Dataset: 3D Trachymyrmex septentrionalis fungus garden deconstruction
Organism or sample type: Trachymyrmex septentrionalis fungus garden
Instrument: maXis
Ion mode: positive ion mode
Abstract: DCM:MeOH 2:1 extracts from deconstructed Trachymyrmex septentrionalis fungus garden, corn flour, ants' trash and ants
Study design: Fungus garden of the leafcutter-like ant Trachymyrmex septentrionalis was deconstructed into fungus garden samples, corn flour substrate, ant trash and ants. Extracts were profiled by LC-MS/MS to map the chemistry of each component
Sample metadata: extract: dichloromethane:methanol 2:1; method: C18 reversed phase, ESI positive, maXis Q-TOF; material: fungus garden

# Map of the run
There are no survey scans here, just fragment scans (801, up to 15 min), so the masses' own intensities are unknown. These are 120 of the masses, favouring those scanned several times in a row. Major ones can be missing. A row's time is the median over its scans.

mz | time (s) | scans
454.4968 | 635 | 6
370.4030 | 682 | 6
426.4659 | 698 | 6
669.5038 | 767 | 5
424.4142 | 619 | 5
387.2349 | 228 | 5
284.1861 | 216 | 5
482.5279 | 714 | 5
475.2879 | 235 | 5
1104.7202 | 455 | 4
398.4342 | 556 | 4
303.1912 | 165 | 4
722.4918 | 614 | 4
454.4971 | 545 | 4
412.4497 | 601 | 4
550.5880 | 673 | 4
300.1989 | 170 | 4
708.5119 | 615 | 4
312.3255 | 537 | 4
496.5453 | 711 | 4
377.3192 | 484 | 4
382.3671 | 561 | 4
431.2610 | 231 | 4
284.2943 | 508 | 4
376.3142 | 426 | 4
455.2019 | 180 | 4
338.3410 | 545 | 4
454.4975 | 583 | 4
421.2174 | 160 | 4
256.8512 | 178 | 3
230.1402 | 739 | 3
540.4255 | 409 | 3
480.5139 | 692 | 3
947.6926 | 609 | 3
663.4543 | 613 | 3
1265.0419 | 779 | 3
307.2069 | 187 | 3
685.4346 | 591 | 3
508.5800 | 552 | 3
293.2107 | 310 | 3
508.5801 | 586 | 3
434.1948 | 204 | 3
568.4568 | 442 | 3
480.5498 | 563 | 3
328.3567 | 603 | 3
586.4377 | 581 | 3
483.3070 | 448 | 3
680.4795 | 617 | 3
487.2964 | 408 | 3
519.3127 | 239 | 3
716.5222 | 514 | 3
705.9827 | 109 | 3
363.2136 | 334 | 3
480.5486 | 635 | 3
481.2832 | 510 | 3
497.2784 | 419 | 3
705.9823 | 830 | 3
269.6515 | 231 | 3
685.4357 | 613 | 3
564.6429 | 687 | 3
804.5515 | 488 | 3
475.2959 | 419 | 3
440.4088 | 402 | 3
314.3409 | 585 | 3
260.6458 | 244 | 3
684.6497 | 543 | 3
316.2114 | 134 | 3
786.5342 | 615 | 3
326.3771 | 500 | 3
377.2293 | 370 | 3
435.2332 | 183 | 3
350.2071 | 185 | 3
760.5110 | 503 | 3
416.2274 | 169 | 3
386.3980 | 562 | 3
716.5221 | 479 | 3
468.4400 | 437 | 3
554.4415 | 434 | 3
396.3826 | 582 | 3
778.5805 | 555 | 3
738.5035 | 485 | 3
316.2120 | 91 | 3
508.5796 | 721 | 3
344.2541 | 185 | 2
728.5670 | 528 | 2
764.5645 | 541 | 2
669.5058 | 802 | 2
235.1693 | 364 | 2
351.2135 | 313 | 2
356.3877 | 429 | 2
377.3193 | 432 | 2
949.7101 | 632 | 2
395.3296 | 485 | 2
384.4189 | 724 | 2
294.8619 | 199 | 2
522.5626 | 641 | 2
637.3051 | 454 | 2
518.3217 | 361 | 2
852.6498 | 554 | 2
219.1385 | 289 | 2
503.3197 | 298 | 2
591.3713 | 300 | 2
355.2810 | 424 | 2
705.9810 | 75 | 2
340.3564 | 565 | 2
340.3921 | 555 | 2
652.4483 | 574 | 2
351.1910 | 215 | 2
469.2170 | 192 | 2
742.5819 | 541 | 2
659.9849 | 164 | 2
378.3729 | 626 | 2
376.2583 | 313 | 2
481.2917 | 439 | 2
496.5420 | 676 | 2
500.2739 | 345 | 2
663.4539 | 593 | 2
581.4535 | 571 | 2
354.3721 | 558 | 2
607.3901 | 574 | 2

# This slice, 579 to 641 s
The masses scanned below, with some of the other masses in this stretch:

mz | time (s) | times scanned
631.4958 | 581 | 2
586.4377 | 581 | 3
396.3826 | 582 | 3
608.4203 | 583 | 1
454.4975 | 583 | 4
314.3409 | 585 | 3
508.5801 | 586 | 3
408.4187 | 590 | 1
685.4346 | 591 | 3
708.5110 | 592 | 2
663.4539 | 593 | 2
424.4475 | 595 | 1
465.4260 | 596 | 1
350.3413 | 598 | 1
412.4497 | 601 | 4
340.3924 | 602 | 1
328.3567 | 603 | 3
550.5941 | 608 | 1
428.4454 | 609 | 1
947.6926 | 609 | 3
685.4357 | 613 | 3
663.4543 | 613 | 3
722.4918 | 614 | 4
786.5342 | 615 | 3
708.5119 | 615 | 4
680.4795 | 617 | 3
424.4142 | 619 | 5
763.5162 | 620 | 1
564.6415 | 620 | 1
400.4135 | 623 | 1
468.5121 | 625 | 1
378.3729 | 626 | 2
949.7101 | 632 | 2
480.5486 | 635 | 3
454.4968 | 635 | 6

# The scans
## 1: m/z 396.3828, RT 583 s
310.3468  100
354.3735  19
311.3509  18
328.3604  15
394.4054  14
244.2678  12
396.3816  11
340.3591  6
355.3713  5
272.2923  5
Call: Best ion formula, uncertain: C25H50NO2+. A better scan would help confirm this.
Peak assignments: 310.3468 C21H44N+ (C4H6O2 lost); 328.3604 C21H46NO+ (C4H4O lost); 340.3591 C22H46NO+ (C3H4O lost); 354.3735 C23H48NO+ (C2H2O lost); 396.3816 C25H50NO2+ (precursor)

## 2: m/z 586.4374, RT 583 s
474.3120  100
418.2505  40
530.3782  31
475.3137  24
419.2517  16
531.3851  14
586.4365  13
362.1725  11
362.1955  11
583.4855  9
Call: Ion C36H61NO3P+, likely [M+H]+ of C36H60NO3P; structure open. Likely class: Benzene and substituted derivatives. A better scan would help confirm this.
Possible structures for C36H60NO3P [M+H]+ (probability): CCCCN(CCCC)P(=O)(Oc1ccc(C(C)(C)C)cc1C(C)(C)C)Oc1ccc(C(C)(C)C)cc1C(C)(C)C (in silico) 0.09; CC(C)(C)c1cc(C(C)(C)C)c(OP(N)(=O)Oc2c(C(C)(C)C)cc(C(C)(C)C)cc2C(C)(C)C)c(C(C)(C)C)c1 (in silico) 0.03; something else 0.88
Peak assignments: 418.2505 C24H37NO3P+; 474.3120 C28H45NO3P+; 530.3782 C32H53NO3P+ (C4H8 lost); 531.3851 C32H54NO3P+•; 586.4365 C36H61NO3P+ (precursor)

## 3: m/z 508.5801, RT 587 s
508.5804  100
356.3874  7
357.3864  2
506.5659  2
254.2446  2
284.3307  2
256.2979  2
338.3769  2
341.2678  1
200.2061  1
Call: Best ion formula, uncertain: C35H74N+. A better scan would help confirm this.

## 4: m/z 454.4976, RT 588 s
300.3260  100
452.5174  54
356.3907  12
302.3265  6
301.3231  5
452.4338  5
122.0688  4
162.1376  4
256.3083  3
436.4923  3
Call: Best ion formula, uncertain: C30H64NO+.
Peak assignments: 300.3260 C19H42NO+; 356.3907 C23H50NO+ (C7H14 lost)

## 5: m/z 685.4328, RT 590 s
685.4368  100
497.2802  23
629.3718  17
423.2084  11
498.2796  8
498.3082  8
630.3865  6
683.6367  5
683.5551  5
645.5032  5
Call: Best ion formula, uncertain: C42H63NaO4P+. This ion alone may not settle the call.
Peak assignments: 629.3718 C38H55NaO4P+ (C4H8 lost); 630.3865 C38H56NaO4P+•; 685.4368 C42H63NaO4P+ (precursor)

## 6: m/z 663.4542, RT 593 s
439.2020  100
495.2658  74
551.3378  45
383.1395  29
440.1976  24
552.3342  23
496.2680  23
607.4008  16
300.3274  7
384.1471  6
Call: Likely Tris(2,4-di-tert-butylphenyl)phosphate, CC(C)(C)c1ccc(OP(=O)(Oc2ccc(C(C)(C)C)cc2C(C)(C)C)Oc2ccc(C(C)(C)C)cc2C(C)(C)C)c(C(C)(C)C)c1 (C42H63O4P, [M+H]+). Likely class: Organic phosphoric acids and derivatives.
Possible structures for C42H63O4P [M+H]+ (probability): Tris(2,4-di-tert-butylphenyl)phosphate, CC(C)(C)c1ccc(OP(=O)(Oc2ccc(C(C)(C)C)cc2C(C)(C)C)Oc2ccc(C(C)(C)C)cc2C(C)(C)C)c(C(C)(C)C)c1 0.80; something else 0.20
Peak assignments: 383.1395 C22H24O4P+; 439.2020 C26H32O4P+; 495.2658 C30H40O4P+

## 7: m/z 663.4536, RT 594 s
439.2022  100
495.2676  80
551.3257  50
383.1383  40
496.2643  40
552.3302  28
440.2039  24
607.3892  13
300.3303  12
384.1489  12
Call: Likely Tris(2,4-di-tert-butylphenyl)phosphate, CC(C)(C)c1ccc(OP(=O)(Oc2ccc(C(C)(C)C)cc2C(C)(C)C)Oc2ccc(C(C)(C)C)cc2C(C)(C)C)c(C(C)(C)C)c1 (C42H63O4P, [M+H]+). Likely class: Organic phosphoric acids and derivatives.
Possible structures for C42H63O4P [M+H]+ (probability): Tris(2,4-di-tert-butylphenyl)phosphate, CC(C)(C)c1ccc(OP(=O)(Oc2ccc(C(C)(C)C)cc2C(C)(C)C)Oc2ccc(C(C)(C)C)cc2C(C)(C)C)c(C(C)(C)C)c1 0.81; something else 0.19
Peak assignments: 384.1489 C22H25O4P+•; 439.2022 C26H32O4P+; 495.2676 C30H40O4P+; 607.3892 C38H56O4P+ (C4H8 lost)

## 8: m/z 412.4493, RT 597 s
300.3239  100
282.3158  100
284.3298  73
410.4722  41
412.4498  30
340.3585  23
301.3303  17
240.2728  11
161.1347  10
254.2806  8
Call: Best ion formula, uncertain: C27H58NO+. A better scan would help confirm this.

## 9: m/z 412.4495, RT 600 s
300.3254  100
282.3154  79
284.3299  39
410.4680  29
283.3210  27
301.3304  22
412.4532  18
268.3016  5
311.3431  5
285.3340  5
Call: Best ion formula, uncertain: C27H58NO+. A better scan would help confirm this.
Peak assignments: 268.3016 C18H38N+; 282.3154 C19H40N+; 300.3254 C19H42NO+; 412.4532 C27H58NO+ (precursor)

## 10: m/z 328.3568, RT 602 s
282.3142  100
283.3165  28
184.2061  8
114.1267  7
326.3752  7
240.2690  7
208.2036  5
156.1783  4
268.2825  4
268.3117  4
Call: Composition C21H46NO+; not identified further. A better scan would help confirm this.

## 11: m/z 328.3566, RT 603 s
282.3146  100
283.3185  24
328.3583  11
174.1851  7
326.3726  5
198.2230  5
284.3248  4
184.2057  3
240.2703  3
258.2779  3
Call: Best ion formula, uncertain: C21H46NO+.
Peak assignments: 174.1851 C10H24NO+; 198.2230 C13H28N+; 282.3146 C19H40N+ (C2H6O lost); 328.3583 C21H46NO+ (precursor)

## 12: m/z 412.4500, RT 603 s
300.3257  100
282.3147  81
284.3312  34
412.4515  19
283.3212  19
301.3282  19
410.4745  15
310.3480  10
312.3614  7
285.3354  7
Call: Best ion formula, uncertain: C27H58NO+.
Peak assignments: 282.3147 C19H40N+; 284.3312 C19H42N+; 300.3257 C19H42NO+; 310.3480 C21H44N+; 312.3614 C21H46N+; 412.4515 C27H58NO+ (precursor)

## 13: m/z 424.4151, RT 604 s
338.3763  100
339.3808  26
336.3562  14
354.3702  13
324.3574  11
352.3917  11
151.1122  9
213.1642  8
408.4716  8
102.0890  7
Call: Best ion formula, uncertain: C27H54NO2+.

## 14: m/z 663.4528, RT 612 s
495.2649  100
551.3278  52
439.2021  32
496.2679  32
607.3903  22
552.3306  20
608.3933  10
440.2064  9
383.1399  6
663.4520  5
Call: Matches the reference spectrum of Tris(2,4-di-tert-butylphenyl)phosphate. Formula C42H63O4P, ion [M+H]+, structure CC(C)(C)c1ccc(OP(=O)(Oc2ccc(C(C)(C)C)cc2C(C)(C)C)Oc2ccc(C(C)(C)C)cc2C(C)(C)C)c(C(C)(C)C)c1. Belongs to Organic acids and derivatives > Organic phosphoric acids and derivatives.
Peak assignments: 383.1399 C22H24O4P+; 439.2021 C26H32O4P+; 495.2649 C30H40O4P+; 551.3278 C34H48O4P+; 607.3903 C38H56O4P+ (C4H8 lost); 663.4520 C42H64O4P+ (precursor)

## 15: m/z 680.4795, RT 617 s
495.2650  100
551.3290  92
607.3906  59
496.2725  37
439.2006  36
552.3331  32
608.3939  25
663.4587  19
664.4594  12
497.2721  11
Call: Appears at about the same time as scan 14, and the two masses fit one molecule, C42H63O4P, as [M+H]+ there and [M+NH4]+ here. Likely Tris(2,4-di-tert-butylphenyl)phosphate, CC(C)(C)c1ccc(OP(=O)(Oc2ccc(C(C)(C)C)cc2C(C)(C)C)Oc2ccc(C(C)(C)C)cc2C(C)(C)C)c(C(C)(C)C)c1 (C42H63O4P, [M+NH4]+). Likely class: Organic phosphoric acids and derivatives.
Possible structures for C42H63O4P [M+NH4]+ (probability): Tris(2,4-di-tert-butylphenyl)phosphate, CC(C)(C)c1ccc(OP(=O)(Oc2ccc(C(C)(C)C)cc2C(C)(C)C)Oc2ccc(C(C)(C)C)cc2C(C)(C)C)c(C(C)(C)C)c1 0.80; something else 0.20
Peak assignments: 495.2650 C30H40O4P+; 496.2725 C30H41O4P+•; 551.3290 C34H48O4P+; 607.3906 C38H56O4P+ (C4H11N lost); 663.4587 C42H64O4P+ (NH3 lost); 664.4594 C42H65O4P+•

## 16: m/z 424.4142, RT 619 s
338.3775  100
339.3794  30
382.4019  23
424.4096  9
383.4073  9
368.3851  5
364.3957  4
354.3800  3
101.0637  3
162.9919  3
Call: Composition C27H54NO2+; not identified further. A better scan would help confirm this.
Peak assignments: 338.3775 C23H48N+ (C4H6O2 lost)

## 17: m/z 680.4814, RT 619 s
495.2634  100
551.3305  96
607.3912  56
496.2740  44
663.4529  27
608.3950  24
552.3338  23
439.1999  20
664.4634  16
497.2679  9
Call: Elutes with scan 14, and the two masses fit one molecule, C42H63O4P, as [M+H]+ there and [M+NH4]+ here. That would make the ion C42H67NO4P+.
Peak assignments: 496.2740 C30H41O4P+•; 551.3305 C34H48O4P+; 607.3912 C38H56O4P+ (C4H11N lost); 663.4529 C42H64O4P+ (NH3 lost); 664.4634 C42H65O4P+•

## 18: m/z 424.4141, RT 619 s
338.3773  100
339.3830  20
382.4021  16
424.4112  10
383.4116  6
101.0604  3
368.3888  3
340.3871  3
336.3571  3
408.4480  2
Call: Best ion formula, uncertain: C27H54NO2+. A better scan would help confirm this.
Peak assignments: 338.3773 C23H48N+ (C4H6O2 lost)

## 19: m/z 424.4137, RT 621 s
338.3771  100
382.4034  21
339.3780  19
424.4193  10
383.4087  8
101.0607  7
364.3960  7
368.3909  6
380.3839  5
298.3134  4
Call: Best ion formula, uncertain: C27H54NO2+.
Peak assignments: 101.0607 C5H9O2+; 298.3134 C19H40NO+; 338.3771 C23H48N+ (C4H6O2 lost); 364.3960 C25H50N+ (C2H4O2 lost); 368.3909 C24H50NO+ (C3H4O lost); 382.4034 C25H52NO+ (C2H2O lost); 424.4193 C27H54NO2+ (precursor)

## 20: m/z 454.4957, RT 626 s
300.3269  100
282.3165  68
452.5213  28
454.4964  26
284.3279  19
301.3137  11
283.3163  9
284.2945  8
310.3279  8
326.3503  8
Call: Best ion formula, uncertain: C30H64NO+. A better scan would help confirm this.
Peak assignments: 282.3165 C19H40N+; 284.2945 C18H38NO+; 300.3269 C19H42NO+; 454.4964 C30H64NO+ (precursor)

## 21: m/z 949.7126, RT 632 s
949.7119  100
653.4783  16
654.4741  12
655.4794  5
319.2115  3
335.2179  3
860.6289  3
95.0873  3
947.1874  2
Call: Best ion formula, uncertain: C57H98NaO9+.
Peak assignments: 319.2115 C16H31O6+; 949.7119 C57H98NaO9+ (precursor)

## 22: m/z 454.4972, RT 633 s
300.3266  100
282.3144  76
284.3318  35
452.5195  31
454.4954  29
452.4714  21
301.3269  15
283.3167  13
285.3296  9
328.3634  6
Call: Best ion formula, uncertain: C30H64NO+. A better scan would help confirm this.

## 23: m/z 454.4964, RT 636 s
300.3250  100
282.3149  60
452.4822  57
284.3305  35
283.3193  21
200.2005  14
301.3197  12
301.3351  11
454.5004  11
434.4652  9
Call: Best ion formula, uncertain: C30H64NO+. A better scan would help confirm this.

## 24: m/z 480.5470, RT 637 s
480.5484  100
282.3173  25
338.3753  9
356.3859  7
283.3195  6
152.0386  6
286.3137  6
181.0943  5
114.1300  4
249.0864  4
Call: Best ion formula, uncertain: C33H70N+. A better scan would help confirm this.

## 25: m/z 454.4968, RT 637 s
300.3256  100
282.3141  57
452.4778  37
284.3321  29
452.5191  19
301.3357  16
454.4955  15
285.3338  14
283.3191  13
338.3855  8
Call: Best ion formula, uncertain: C30H64NO+. A better scan would help confirm this.

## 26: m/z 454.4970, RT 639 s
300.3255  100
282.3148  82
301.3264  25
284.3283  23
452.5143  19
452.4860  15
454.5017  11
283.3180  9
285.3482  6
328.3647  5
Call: Best ion formula, uncertain: C30H64NO+. A better scan would help confirm this.
Peak assignments: 282.3148 C19H40N+; 300.3255 C19H42NO+; 454.5017 C30H64NO+ (precursor)

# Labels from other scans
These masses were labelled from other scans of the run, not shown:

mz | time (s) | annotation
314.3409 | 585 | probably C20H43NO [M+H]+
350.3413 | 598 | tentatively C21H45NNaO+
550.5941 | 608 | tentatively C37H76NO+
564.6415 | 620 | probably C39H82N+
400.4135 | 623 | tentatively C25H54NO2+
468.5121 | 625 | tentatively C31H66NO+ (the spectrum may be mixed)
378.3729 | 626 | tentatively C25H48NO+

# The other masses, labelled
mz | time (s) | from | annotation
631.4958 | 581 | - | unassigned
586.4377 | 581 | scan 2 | probably C36H60NO3P [M+H]+
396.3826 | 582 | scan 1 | tentatively C25H50NO2+
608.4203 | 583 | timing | probably [M+Na]+ of the molecule that gives 586.4377 (C36H60NO3P)
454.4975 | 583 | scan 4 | tentatively C30H64NO+
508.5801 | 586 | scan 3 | tentatively C35H74N+
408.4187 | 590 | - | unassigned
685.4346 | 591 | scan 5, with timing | probably [M+Na]+ of the molecule that gives 663.4539 (likely Tris(2,4-di-tert-butylphenyl)phosphate), usually a lab contaminant
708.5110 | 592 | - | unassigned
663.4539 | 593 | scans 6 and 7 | likely Tris(2,4-di-tert-butylphenyl)phosphate, C42H63O4P [M+H]+, usually a lab contaminant
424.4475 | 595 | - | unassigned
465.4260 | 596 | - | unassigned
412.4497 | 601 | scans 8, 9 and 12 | tentatively C27H58NO+
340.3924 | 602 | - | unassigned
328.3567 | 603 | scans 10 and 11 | probably C21H46NO+
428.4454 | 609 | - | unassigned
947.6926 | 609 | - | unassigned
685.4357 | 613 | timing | probably [M+Na]+ of the molecule that gives 663.4543 (putatively Tris(2,4-di-tert-butylphenyl)phosphate), usually a lab contaminant
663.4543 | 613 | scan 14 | putatively Tris(2,4-di-tert-butylphenyl)phosphate, C42H63O4P [M+H]+, usually a lab contaminant
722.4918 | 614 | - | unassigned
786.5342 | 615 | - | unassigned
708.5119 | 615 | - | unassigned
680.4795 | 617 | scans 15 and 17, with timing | probably [M+NH4]+ of the molecule that gives 663.4543 (putatively Tris(2,4-di-tert-butylphenyl)phosphate), usually a lab contaminant
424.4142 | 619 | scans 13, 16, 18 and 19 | tentatively C27H54NO2+
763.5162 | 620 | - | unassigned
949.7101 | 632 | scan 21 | tentatively C57H98NaO9+
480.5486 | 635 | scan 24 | tentatively C33H70N+
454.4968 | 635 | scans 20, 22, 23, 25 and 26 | tentatively C30H64NO+

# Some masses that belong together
- At 581 s, 2 masses probably come from one molecule, C36H60NO3P: 586.4377 [M+H]+ and 608.4203 [M+Na]+.
- At 593 s, 2 masses probably come from one molecule, likely Tris(2,4-di-tert-butylphenyl)phosphate (C42H63O4P), usually a lab contaminant: 663.4539 [M+H]+ and 685.4346 [M+Na]+.
- At 613 s, 3 masses probably come from one molecule, putatively Tris(2,4-di-tert-butylphenyl)phosphate (C42H63O4P), usually a lab contaminant: 663.4543 [M+H]+, 685.4357 [M+Na]+ and 680.4795 [M+NH4]+.